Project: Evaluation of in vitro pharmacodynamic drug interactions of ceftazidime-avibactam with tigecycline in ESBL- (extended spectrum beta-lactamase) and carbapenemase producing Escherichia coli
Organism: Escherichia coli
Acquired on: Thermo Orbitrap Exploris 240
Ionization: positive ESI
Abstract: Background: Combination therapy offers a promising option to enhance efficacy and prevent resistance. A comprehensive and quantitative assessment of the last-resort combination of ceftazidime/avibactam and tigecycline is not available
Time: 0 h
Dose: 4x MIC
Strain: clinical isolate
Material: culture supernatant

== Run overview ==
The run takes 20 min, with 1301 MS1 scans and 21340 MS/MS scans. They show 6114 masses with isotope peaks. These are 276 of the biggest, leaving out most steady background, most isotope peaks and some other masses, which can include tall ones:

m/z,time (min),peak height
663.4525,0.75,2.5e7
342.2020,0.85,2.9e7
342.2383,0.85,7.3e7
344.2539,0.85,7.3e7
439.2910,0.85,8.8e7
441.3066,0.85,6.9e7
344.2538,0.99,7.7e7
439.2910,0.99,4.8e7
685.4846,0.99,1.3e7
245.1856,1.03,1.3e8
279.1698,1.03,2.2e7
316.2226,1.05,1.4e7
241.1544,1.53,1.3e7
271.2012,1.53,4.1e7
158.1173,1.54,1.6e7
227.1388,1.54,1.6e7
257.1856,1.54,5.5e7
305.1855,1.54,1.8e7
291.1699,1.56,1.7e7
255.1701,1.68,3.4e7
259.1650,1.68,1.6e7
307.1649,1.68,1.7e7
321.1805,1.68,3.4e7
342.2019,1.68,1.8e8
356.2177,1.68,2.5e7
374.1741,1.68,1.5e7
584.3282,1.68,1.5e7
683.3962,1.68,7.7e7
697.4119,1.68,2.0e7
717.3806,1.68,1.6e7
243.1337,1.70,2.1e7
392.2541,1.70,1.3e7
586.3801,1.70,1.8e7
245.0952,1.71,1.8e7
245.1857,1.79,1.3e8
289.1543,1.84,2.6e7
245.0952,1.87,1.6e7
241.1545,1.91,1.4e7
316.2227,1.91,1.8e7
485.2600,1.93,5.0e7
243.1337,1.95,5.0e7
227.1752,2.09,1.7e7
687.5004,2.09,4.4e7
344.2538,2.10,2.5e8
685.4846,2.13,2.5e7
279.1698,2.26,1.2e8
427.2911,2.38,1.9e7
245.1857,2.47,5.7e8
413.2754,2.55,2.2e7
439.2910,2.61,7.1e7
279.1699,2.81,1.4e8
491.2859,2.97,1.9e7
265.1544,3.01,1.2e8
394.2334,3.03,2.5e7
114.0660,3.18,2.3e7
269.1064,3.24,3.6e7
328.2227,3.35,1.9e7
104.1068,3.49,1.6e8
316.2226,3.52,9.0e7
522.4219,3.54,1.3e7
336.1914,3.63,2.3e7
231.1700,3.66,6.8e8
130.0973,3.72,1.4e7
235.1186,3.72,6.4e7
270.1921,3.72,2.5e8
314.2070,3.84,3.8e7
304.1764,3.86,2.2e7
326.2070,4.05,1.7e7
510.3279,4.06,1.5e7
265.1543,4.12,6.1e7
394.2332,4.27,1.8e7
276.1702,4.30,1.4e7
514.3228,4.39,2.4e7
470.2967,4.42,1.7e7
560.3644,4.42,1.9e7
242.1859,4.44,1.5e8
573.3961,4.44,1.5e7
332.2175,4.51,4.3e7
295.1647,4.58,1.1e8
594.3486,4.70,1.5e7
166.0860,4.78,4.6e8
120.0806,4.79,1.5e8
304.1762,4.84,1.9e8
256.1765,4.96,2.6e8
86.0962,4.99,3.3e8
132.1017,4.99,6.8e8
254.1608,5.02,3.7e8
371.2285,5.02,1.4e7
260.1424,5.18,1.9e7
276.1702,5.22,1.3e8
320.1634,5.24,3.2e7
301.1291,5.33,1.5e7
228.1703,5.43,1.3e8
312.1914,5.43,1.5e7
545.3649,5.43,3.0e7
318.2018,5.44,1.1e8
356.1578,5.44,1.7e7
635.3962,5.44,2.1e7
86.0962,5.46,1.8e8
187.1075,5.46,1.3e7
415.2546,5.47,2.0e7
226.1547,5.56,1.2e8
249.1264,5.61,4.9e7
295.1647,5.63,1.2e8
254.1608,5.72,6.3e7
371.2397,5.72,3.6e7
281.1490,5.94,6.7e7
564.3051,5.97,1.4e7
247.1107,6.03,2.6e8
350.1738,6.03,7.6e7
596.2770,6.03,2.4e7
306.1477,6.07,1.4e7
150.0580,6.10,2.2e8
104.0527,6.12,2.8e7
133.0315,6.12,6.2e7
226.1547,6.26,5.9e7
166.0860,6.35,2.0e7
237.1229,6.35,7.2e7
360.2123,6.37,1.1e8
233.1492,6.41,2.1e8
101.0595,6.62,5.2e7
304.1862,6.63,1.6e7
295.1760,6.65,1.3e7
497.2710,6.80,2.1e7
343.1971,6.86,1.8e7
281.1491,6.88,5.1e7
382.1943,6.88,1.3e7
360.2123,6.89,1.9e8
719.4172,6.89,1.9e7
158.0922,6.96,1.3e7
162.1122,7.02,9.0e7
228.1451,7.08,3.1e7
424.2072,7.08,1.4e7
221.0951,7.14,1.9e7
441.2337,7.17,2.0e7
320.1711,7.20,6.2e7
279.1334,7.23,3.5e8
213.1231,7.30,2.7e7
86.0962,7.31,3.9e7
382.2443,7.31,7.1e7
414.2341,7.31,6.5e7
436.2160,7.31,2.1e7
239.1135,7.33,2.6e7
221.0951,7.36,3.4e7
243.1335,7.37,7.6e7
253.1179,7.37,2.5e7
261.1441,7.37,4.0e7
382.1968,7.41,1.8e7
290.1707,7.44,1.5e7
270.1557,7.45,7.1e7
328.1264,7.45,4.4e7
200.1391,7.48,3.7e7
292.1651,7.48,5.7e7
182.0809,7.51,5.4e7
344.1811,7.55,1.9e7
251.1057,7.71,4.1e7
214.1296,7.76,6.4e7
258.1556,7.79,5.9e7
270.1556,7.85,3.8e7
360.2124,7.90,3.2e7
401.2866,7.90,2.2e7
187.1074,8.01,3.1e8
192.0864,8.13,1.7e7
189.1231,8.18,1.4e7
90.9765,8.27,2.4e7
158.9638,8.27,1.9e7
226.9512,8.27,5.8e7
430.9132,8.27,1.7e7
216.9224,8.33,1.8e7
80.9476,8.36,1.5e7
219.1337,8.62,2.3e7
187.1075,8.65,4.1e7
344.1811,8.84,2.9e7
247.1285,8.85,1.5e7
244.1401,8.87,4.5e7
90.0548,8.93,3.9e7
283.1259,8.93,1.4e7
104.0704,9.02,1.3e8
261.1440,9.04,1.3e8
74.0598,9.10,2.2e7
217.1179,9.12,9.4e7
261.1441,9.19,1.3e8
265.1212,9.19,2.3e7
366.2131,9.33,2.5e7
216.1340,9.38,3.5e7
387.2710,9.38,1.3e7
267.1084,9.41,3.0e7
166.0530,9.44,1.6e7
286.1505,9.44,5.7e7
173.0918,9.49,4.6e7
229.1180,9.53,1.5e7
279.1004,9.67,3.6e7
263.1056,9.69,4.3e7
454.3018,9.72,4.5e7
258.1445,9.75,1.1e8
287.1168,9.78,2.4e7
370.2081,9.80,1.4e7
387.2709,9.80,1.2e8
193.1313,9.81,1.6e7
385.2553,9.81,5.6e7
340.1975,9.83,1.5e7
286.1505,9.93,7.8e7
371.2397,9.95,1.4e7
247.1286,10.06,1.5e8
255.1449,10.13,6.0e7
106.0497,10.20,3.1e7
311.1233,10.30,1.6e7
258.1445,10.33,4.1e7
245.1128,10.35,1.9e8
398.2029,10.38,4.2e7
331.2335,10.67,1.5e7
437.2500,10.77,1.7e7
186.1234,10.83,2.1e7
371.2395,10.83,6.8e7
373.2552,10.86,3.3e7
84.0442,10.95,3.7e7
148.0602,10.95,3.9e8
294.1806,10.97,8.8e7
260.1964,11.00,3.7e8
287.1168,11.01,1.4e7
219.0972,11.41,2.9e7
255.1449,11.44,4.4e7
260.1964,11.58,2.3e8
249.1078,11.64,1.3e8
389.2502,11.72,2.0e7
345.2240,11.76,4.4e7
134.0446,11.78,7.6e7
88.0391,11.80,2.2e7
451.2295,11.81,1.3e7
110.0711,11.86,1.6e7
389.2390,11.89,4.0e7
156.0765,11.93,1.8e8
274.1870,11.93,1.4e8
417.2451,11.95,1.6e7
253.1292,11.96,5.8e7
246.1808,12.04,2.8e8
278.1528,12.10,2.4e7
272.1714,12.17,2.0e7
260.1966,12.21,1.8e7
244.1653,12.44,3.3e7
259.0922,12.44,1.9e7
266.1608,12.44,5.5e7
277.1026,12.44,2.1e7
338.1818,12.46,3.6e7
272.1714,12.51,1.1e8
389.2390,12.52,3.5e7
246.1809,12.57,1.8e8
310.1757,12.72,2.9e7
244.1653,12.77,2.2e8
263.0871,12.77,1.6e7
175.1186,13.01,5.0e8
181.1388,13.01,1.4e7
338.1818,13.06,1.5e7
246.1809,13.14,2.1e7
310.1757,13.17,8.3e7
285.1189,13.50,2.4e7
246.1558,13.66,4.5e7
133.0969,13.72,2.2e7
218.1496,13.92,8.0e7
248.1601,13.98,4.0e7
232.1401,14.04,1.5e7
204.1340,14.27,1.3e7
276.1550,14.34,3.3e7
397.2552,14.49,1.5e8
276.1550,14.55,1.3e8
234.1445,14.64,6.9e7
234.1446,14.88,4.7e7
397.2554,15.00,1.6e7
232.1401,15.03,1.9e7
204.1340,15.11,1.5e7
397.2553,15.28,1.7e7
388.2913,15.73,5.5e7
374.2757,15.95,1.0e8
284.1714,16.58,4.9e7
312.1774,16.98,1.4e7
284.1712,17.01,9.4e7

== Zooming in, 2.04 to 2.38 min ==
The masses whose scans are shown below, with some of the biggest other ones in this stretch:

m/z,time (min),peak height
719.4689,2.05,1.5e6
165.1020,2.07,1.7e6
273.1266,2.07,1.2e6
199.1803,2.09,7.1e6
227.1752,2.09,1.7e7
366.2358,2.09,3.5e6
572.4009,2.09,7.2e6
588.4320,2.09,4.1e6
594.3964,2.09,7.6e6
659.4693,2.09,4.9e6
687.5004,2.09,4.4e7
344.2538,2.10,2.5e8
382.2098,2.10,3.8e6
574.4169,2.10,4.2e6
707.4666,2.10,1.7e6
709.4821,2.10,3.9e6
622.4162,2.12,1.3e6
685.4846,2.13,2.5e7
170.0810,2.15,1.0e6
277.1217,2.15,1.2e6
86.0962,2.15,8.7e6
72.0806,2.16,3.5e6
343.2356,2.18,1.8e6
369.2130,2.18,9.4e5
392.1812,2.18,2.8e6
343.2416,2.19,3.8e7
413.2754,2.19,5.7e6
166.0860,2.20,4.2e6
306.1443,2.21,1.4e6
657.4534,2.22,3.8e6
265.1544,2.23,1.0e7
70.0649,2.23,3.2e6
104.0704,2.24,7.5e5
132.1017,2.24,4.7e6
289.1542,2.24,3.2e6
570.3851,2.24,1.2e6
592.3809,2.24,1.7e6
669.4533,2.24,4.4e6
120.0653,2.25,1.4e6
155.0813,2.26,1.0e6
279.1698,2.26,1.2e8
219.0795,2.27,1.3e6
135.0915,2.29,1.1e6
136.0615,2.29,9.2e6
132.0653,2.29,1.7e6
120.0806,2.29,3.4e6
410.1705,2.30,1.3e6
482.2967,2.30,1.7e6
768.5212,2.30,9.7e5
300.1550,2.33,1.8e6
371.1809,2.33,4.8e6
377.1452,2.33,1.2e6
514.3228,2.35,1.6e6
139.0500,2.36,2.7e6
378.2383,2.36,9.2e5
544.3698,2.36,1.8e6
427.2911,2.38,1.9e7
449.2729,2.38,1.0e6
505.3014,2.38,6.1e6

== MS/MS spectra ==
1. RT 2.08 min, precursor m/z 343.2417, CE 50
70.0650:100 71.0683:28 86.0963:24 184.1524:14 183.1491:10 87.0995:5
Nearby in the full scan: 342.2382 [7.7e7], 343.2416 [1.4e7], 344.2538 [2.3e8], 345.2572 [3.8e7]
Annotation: Tentatively diprotin A, CCC(C)C(N)C(=O)N1CCCC1C(=O)NC(C(=O)O)C(C)CC or a related isomer (C17H31N3O4, [M+H]+). Class: Carboxylic acids and derivatives. The selected precursor is its M+1 isotope peak.

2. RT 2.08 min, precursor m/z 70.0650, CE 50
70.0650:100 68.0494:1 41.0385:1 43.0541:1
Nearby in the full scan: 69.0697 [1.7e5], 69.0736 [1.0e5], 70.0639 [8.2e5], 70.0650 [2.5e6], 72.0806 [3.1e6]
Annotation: The ion is C4H8N+.
Peak formulas, by exact mass: m/z 70.0650 precursor; m/z 43.0541 C3H7+ loss of HCN; m/z 41.0385 C3H5+ loss of CH3N

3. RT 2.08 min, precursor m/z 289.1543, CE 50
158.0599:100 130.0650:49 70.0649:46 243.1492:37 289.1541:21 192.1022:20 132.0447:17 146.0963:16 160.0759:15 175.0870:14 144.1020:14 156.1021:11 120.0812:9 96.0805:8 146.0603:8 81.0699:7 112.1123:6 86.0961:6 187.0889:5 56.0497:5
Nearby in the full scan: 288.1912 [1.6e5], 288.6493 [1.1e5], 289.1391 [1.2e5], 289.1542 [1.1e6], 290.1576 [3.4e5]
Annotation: Ion C16H21N2O3+, likely [M+H]+ of C16H20N2O3; structure open. Class: Carboxylic acids and derivatives.
Peak formulas, by exact mass: m/z 289.1541 precursor; m/z 243.1492 C15H19N2O+ loss of CH2O2; m/z 192.1022 C11H14NO2+ loss of C5H7NO; m/z 175.0870 C10H11N2O+ loss of C6H10O2; m/z 160.0759 C10H10NO+ loss of C6H11NO2; m/z 158.0599 C10H8NO+ loss of C6H13NO2; m/z 156.1021 C8H14NO2+ loss of C8H7NO; m/z 146.0963 C10H12N+ loss of C6H9NO3; m/z 146.0603 C9H8NO+ loss of C7H13NO2; m/z 144.1020 C7H14NO2+ loss of C9H7NO; m/z 132.0447 C8H6NO+ loss of C8H15NO2; m/z 130.0650 C9H8N+ loss of C7H13NO3; m/z 120.0812 C8H10N+ loss of C8H11NO3; m/z 112.1123 C7H14N+ loss of C9H7NO3; m/z 96.0805 C6H10N+ loss of C10H11NO3; m/z 86.0961 C5H12N+; m/z 81.0699 C6H9+; m/z 70.0649 C4H8N+; m/z 56.0497 C3H6N+

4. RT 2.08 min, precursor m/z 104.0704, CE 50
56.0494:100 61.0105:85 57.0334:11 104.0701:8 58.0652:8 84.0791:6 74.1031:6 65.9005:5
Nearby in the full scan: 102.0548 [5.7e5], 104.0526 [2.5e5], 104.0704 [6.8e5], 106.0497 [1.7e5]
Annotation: Ion C4H10NO2+, likely [M+H]+ of C4H9NO2; structure open. A better scan would help confirm this.
Peak formulas, by exact mass: m/z 104.0701 precursor; m/z 58.0652 C3H8N+ loss of CH2O2; m/z 57.0334 C3H5O+ loss of CH5NO; m/z 56.0494 C3H6N+ loss of CH4O2

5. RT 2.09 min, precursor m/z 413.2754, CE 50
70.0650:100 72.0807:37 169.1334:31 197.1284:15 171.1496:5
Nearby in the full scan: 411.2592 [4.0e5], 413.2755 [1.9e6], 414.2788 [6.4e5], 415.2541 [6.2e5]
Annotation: Ion C20H37N4O5+, likely [M+H]+ of C20H36N4O5; structure open. Class: Polypeptides.
Peak formulas, by exact mass: m/z 197.1284 C10H17N2O2+; m/z 171.1496 C9H19N2O+; m/z 169.1334 C9H17N2O+; m/z 72.0807 C4H10N+; m/z 70.0650 C4H8N+
Structure candidates for C20H36N4O5 [M+H]+, most likely first: 20% CC(C)C(NC(=O)C(NC(=O)C(NC(=O)C1CCCN1)C(C)C)C(C)C)C(=O)O (in silico); 80% none of these

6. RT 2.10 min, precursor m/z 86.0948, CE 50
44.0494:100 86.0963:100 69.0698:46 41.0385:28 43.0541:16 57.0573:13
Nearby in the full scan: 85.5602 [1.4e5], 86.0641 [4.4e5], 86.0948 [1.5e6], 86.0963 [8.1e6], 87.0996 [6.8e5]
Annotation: Ion C5H12N+, likely [M+H]+ of C5H11N; structure open.
Peak formulas, by exact mass: m/z 86.0963 precursor; m/z 69.0698 C5H9+ loss of NH3; m/z 44.0494 C2H6N+ loss of C3H6; m/z 43.0541 C3H7+ loss of C2H5N; m/z 41.0385 C3H5+ loss of C2H7N
Structure candidates for C5H11N [M+H]+, most likely first: 11% Piperidine, C1CCNCC1; 89% none of these

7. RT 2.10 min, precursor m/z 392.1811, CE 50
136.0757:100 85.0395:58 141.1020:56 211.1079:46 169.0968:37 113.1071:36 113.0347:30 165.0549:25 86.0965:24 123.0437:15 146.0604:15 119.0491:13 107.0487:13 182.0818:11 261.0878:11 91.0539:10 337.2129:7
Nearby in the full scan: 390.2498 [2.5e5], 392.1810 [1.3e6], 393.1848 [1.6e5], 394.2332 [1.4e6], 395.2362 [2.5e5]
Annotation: Ion C19H26N3O6+, likely [M+H]+ of C19H25N3O6; structure open. Class: Carboxylic acids and derivatives.
Peak formulas, by exact mass: m/z 211.1079 C10H15N2O3+ loss of C9H11NO3; m/z 182.0818 C9H12NO3+; m/z 169.0968 C8H13N2O2+; m/z 165.0549 C9H9O3+; m/z 146.0604 C9H8NO+; m/z 141.1020 C7H13N2O+; m/z 136.0757 C8H10NO+; m/z 123.0437 C7H7O2+; m/z 119.0491 C8H7O+; m/z 113.1071 C6H13N2+; m/z 113.0347 C4H5N2O2+; m/z 107.0487 C7H7O+; m/z 91.0539 C7H7+; m/z 86.0965 C5H12N+; m/z 85.0395 C3H5N2O+
Structure candidates for C19H25N3O6 [M+H]+, most likely first: 20% CC(C)CC1NC(=O)C(CC(=O)NC(Cc2ccc(O)cc2)C(=O)O)NC1=O (in silico); 80% none of these

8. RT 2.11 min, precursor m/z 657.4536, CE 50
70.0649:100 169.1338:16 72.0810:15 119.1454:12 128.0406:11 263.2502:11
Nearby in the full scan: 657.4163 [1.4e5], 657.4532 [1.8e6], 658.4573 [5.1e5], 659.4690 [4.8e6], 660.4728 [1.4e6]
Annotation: Fragments with one fitting formula: 169.1338 C9H17N2O+, 72.0810 C4H10N+, 70.0649 C4H8N+. Possible markers: 70.0649 (proline immonium).

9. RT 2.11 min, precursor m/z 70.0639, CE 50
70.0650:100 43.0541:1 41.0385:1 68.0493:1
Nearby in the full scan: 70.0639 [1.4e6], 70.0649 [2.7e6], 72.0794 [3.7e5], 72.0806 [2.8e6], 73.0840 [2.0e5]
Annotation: Best ion formula, uncertain: C4H8N+.
Peak formulas, by exact mass: m/z 70.0650 precursor; m/z 43.0541 C3H7+ loss of HCN; m/z 41.0385 C3H5+ loss of CH3N

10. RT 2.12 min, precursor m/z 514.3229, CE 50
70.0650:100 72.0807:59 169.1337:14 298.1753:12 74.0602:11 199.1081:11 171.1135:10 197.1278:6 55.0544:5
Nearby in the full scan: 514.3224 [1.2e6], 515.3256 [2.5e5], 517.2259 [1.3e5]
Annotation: Ion C24H44N5O7+, likely [M+H]+ of C24H43N5O7; structure open. Class: Polypeptides.
Peak formulas, by exact mass: m/z 298.1753 C14H24N3O4+; m/z 199.1081 C9H15N2O3+; m/z 197.1278 C10H17N2O2+; m/z 171.1135 C8H15N2O2+; m/z 169.1337 C9H17N2O+; m/z 74.0602 C3H8NO+; m/z 72.0807 C4H10N+; m/z 70.0650 C4H8N+; m/z 55.0544 C4H7+
Structure candidates for C24H43N5O7 [M+H]+, most likely first: 22% CC(C)C(NC(=O)C(NC(=O)C(NC(=O)C1CCCN1C(=O)C(N)C(C)O)C(C)C)C(C)C)C(=O)O (in silico); 78% none of these

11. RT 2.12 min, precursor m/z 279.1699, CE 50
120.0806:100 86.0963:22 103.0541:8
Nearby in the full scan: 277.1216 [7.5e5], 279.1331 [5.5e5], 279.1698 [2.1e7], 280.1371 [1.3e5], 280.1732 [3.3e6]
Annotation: Tentatively 2-[[(2S)-2-amino-3-phenylpropanoyl]amino]hexanoic acid, CCCCC(NC(=O)C(N)Cc1ccccc1)C(=O)O or a related isomer (C15H22N2O3, [M+H]+). Class: Carboxylic acids and derivatives.
Peak formulas, by exact mass: m/z 120.0806 C8H10N+ loss of C7H13NO3; m/z 103.0541 C8H7+ loss of C7H16N2O3; m/z 86.0963 C5H12N+ loss of C10H11NO3

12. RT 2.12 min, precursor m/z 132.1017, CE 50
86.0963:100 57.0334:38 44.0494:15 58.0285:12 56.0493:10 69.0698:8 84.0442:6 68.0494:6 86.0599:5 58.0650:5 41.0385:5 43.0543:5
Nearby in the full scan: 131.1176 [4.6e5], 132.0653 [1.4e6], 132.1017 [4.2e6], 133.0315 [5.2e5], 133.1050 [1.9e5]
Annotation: The ion is C6H14NO2+. Class: Carboxylic acids and derivatives.
Peak formulas, by exact mass: m/z 86.0963 C5H12N+ loss of CH2O2; m/z 86.0599 C4H8NO+ loss of C2H6O; m/z 84.0442 C4H6NO+; m/z 69.0698 C5H9+ loss of CH5NO2; m/z 68.0494 C4H6N+; m/z 58.0650 C3H8N+ loss of C3H6O2; m/z 58.0285 C2H4NO+ loss of C4H10O; m/z 57.0334 C3H5O+ loss of C3H9NO; m/z 56.0493 C3H6N+ loss of C3H8O2; m/z 44.0494 C2H6N+ loss of C4H8O2; m/z 43.0543 C3H7+ loss of C3H7NO2; m/z 41.0385 C3H5+ loss of C3H9NO2

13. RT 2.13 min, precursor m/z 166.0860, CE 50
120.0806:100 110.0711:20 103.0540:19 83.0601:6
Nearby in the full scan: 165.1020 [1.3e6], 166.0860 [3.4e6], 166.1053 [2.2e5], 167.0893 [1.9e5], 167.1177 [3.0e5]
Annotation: The ion is C9H12NO2+. Class: Carboxylic acids and derivatives. Possibly formed in the source.
Peak formulas, by exact mass: m/z 120.0806 C8H10N+ loss of CH2O2; m/z 103.0540 C8H7+ loss of CH5NO2

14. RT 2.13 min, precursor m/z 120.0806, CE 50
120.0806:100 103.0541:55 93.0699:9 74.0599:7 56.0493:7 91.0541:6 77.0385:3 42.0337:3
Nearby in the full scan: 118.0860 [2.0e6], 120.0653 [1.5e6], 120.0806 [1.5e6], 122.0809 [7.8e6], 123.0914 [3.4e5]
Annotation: The ion is C8H10N+.
Peak formulas, by exact mass: m/z 120.0806 precursor; m/z 103.0541 C8H7+ loss of NH3; m/z 93.0699 C7H9+ loss of HCN; m/z 91.0541 C7H7+ loss of CH3N; m/z 77.0385 C6H5+ loss of C2H5N; m/z 56.0493 C3H6N+ loss of C5H4; m/z 42.0337 C2H4N+ loss of C6H6

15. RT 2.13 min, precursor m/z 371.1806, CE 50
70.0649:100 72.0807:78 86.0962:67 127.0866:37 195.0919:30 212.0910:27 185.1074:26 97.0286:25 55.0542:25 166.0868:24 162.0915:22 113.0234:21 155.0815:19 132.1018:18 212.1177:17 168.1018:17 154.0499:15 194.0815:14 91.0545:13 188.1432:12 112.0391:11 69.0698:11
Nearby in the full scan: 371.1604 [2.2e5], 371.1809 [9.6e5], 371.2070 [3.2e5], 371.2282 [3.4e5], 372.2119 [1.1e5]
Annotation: Best ion formula, uncertain: C17H27N2O7+.
Peak formulas, by exact mass: m/z 212.0910 C10H14NO4+ loss of C7H13NO3; m/z 195.0919 C13H11N2+; m/z 194.0815 C10H12NO3+ loss of C7H15NO4; m/z 188.1432 C13H18N+ loss of C4H9NO7; m/z 185.1074 C12H13N2+; m/z 168.1018 C9H14NO2+; m/z 166.0868 C9H12NO2+; m/z 162.0915 C10H12NO+; m/z 155.0815 C7H11N2O2+; m/z 154.0499 C7H8NO3+; m/z 132.1018 C6H14NO2+; m/z 127.0866 C6H11N2O+; m/z 113.0234 C5H5O3+; m/z 112.0391 C5H6NO2+; m/z 97.0286 C5H5O2+; m/z 91.0545 C7H7+; m/z 86.0962 C5H12N+; m/z 72.0807 C4H10N+; m/z 70.0649 C4H8N+; m/z 69.0698 C5H9+; m/z 55.0542 C4H7+

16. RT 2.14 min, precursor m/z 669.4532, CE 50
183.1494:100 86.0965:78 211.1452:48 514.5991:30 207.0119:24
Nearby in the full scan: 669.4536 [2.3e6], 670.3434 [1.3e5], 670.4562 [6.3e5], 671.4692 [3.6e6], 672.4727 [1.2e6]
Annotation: Best ion formula, uncertain: C33H61N6O8+. A better scan would help confirm this.
Peak formulas, by exact mass: m/z 207.0119 C4H5N3O7+•; m/z 183.1494 C10H19N2O+; m/z 86.0965 C5H12N+

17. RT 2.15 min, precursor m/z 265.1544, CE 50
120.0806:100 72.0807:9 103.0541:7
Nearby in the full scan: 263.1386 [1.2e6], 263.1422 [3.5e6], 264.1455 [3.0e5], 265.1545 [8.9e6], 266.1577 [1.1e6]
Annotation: [M+H]+ of C14H20N2O3; probably Phenylalanylvaline, CC(C)C(NC(=O)C(N)Cc1ccccc1)C(=O)O or a near isomer. Class: Carboxylic acids and derivatives.
Peak formulas, by exact mass: m/z 120.0806 C8H10N+ loss of C6H11NO3; m/z 103.0541 C8H7+ loss of C6H14N2O3; m/z 72.0807 C4H10N+ loss of C10H11NO3

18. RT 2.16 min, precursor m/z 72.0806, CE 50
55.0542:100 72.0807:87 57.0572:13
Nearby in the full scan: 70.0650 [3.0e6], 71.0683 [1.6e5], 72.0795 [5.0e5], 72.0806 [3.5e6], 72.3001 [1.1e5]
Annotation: The ion is C4H10N+. Possibly formed in the source.
Peak formulas, by exact mass: m/z 72.0807 precursor; m/z 55.0542 C4H7+ loss of NH3

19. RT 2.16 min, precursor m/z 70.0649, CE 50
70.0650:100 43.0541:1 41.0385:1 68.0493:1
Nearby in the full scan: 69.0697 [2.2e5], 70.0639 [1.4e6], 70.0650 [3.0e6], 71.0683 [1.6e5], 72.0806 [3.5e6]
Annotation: The ion is C4H8N+.
Peak formulas, by exact mass: m/z 70.0650 precursor; m/z 43.0541 C3H7+ loss of HCN; m/z 41.0385 C3H5+ loss of CH3N

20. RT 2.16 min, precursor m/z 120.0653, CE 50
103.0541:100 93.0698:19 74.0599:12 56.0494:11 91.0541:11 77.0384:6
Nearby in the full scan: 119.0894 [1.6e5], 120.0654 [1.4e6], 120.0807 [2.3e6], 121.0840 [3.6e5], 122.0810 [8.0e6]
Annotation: The ion is C4H10NO3+. The spectrum may be mixed.

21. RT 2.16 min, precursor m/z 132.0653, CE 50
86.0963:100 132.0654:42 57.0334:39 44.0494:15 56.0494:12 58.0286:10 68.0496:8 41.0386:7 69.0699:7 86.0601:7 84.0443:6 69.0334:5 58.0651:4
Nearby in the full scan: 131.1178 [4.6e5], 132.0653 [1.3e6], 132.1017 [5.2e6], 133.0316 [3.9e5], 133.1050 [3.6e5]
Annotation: The ion is C5H10NO3+. The spectrum may be mixed.

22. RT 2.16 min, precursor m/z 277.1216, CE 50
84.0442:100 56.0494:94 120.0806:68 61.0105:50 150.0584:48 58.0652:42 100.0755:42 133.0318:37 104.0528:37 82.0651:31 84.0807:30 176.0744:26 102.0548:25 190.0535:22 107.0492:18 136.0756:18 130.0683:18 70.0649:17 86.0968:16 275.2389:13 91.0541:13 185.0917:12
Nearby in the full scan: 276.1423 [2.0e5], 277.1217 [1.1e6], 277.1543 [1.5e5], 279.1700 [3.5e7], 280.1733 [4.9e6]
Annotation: Best ion formula, uncertain: C11H21N2O4S+.
Peak formulas, by exact mass: m/z 190.0535 C7H12NO3S+ loss of C4H9NO; m/z 185.0917 C8H13N2O3+ loss of C3H8OS; m/z 176.0744 C7H14NO2S+ loss of C4H7NO2; m/z 150.0584 C5H12NO2S+ loss of C6H9NO2; m/z 136.0756 C8H10NO+; m/z 133.0318 C5H9O2S+ loss of C6H12N2O2; m/z 130.0683 C6H12NS+ loss of C5H9NO4; m/z 120.0806 C8H10N+; m/z 107.0492 C7H7O+; m/z 104.0528 C4H10NS+ loss of C7H11NO4; m/z 102.0548 C4H8NO2+ loss of C7H13NO2S; m/z 100.0755 C5H10NO+ loss of C6H11NO3S; m/z 91.0541 C7H7+; m/z 86.0968 C5H12N+ loss of C6H9NO4S; m/z 84.0807 C5H10N+ loss of C6H11NO4S; m/z 84.0442 C4H6NO+ loss of C7H15NO3S; m/z 82.0651 C5H8N+ loss of C6H13NO4S; m/z 70.0649 C4H8N+; m/z 61.0105 C2H5S+; m/z 58.0652 C3H8N+; m/z 56.0494 C3H6N+
Structure candidates for C11H20N2O4S [M+H]+, most likely first: 11% CCC(=O)NC(C)C(=O)NC(CCSC)C(=O)O; 4% CCC(NC(C)=O)C(=O)NC(CCSC)C(=O)O (in silico); 85% none of these

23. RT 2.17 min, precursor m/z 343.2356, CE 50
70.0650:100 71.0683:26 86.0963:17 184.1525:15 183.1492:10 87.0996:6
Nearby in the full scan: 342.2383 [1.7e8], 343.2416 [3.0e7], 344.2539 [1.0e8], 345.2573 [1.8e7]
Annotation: Fragments with one fitting formula: 86.0963 C5H12N+, 70.0650 C4H8N+. Possible markers: 86.0963 (leucine or isoleucine immonium), 70.0650 (proline immonium). The spectrum may be mixed.

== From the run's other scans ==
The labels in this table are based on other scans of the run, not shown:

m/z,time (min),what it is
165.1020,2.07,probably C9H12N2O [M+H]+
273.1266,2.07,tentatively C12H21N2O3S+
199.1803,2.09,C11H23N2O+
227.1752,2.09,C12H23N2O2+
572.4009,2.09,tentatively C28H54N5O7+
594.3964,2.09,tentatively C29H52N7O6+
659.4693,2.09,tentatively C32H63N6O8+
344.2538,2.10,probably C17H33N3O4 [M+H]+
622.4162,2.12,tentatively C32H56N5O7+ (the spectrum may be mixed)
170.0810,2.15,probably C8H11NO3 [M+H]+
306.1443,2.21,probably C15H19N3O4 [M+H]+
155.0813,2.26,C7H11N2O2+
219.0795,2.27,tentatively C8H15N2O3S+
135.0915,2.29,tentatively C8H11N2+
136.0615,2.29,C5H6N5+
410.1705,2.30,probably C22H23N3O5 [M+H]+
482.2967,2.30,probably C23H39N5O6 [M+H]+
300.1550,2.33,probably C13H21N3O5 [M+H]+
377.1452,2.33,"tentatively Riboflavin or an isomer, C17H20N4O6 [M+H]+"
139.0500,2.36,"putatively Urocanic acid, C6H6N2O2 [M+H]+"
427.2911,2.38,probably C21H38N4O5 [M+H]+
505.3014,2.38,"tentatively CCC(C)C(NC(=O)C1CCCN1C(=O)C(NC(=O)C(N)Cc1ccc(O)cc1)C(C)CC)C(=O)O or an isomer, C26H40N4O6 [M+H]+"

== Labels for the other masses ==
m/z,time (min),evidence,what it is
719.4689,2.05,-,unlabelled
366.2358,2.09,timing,probably [M+Na]+ of the molecule that gives 344.2538 (C17H33N3O4)
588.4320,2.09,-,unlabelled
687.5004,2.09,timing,probably [2M+H]+ of the molecule that gives 344.2538 (C17H33N3O4)
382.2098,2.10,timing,probably [M+K]+ of the molecule that gives 344.2538 (C17H33N3O4)
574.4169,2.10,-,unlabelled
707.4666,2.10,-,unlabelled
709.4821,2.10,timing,probably [2M+Na]+ of the molecule that gives 344.2538 (C17H33N3O4)
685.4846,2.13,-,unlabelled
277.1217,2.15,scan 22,tentatively C11H21N2O4S+
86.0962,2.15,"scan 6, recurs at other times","probably C5H11N [M+H]+ (perhaps background, or a peak's tail)"
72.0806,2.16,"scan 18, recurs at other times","C4H10N+ (perhaps background, or a peak's tail)"
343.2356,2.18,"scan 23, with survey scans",probably an isotope peak of 342.2382
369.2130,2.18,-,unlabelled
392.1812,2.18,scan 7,probably C19H25N3O6 [M+H]+
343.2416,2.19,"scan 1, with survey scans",probably an isotope peak of 342.2382
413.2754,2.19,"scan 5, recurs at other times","probably C20H36N4O5 [M+H]+ (perhaps background, or a peak's tail)"
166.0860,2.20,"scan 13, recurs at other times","C9H12NO2+ (perhaps background, or a peak's tail)"
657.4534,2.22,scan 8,unlabelled
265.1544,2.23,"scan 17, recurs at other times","likely Phenylalanylvaline or an isomer, C14H20N2O3 [M+H]+ (perhaps background, or a peak's tail)"
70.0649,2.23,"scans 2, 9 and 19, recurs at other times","C4H8N+ (perhaps background, or a peak's tail)"
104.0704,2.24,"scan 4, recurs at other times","probably C4H9NO2 [M+H]+ (perhaps background, or a peak's tail)"
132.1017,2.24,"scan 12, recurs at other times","C6H14NO2+ (perhaps background, or a peak's tail)"
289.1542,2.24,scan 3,probably C16H20N2O3 [M+H]+
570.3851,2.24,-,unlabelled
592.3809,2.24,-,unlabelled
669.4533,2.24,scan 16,tentatively C33H61N6O8+
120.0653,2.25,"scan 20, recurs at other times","probably C4H10NO3+ (the spectrum may be mixed) (perhaps background, or a peak's tail)"
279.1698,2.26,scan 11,"tentatively 2-[[(2S)-2-amino-3-phenylpropanoyl]amino]hexanoic acid or an isomer, C15H22N2O3 [M+H]+"
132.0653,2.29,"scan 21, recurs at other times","probably C5H10NO3+ (the spectrum may be mixed) (perhaps background, or a peak's tail)"
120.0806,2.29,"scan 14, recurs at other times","C8H10N+ (perhaps background, or a peak's tail)"
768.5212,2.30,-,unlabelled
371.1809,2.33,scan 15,tentatively C17H27N2O7+
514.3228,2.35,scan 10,probably C24H43N5O7 [M+H]+
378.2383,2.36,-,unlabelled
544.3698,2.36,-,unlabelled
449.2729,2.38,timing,probably [M+Na]+ of the molecule that gives 427.2911 (C21H38N4O5)

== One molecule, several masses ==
- At 2.10 min, 5 masses probably come from one molecule, C17H33N3O4: 344.2538 [M+H]+, 366.2358 [M+Na]+, 382.2098 [M+K]+, 687.5004 [2M+H]+ and 709.4821 [2M+Na]+.
- At 2.38 min, 2 masses probably come from one molecule, C21H38N4O5: 427.2911 [M+H]+ and 449.2729 [M+Na]+.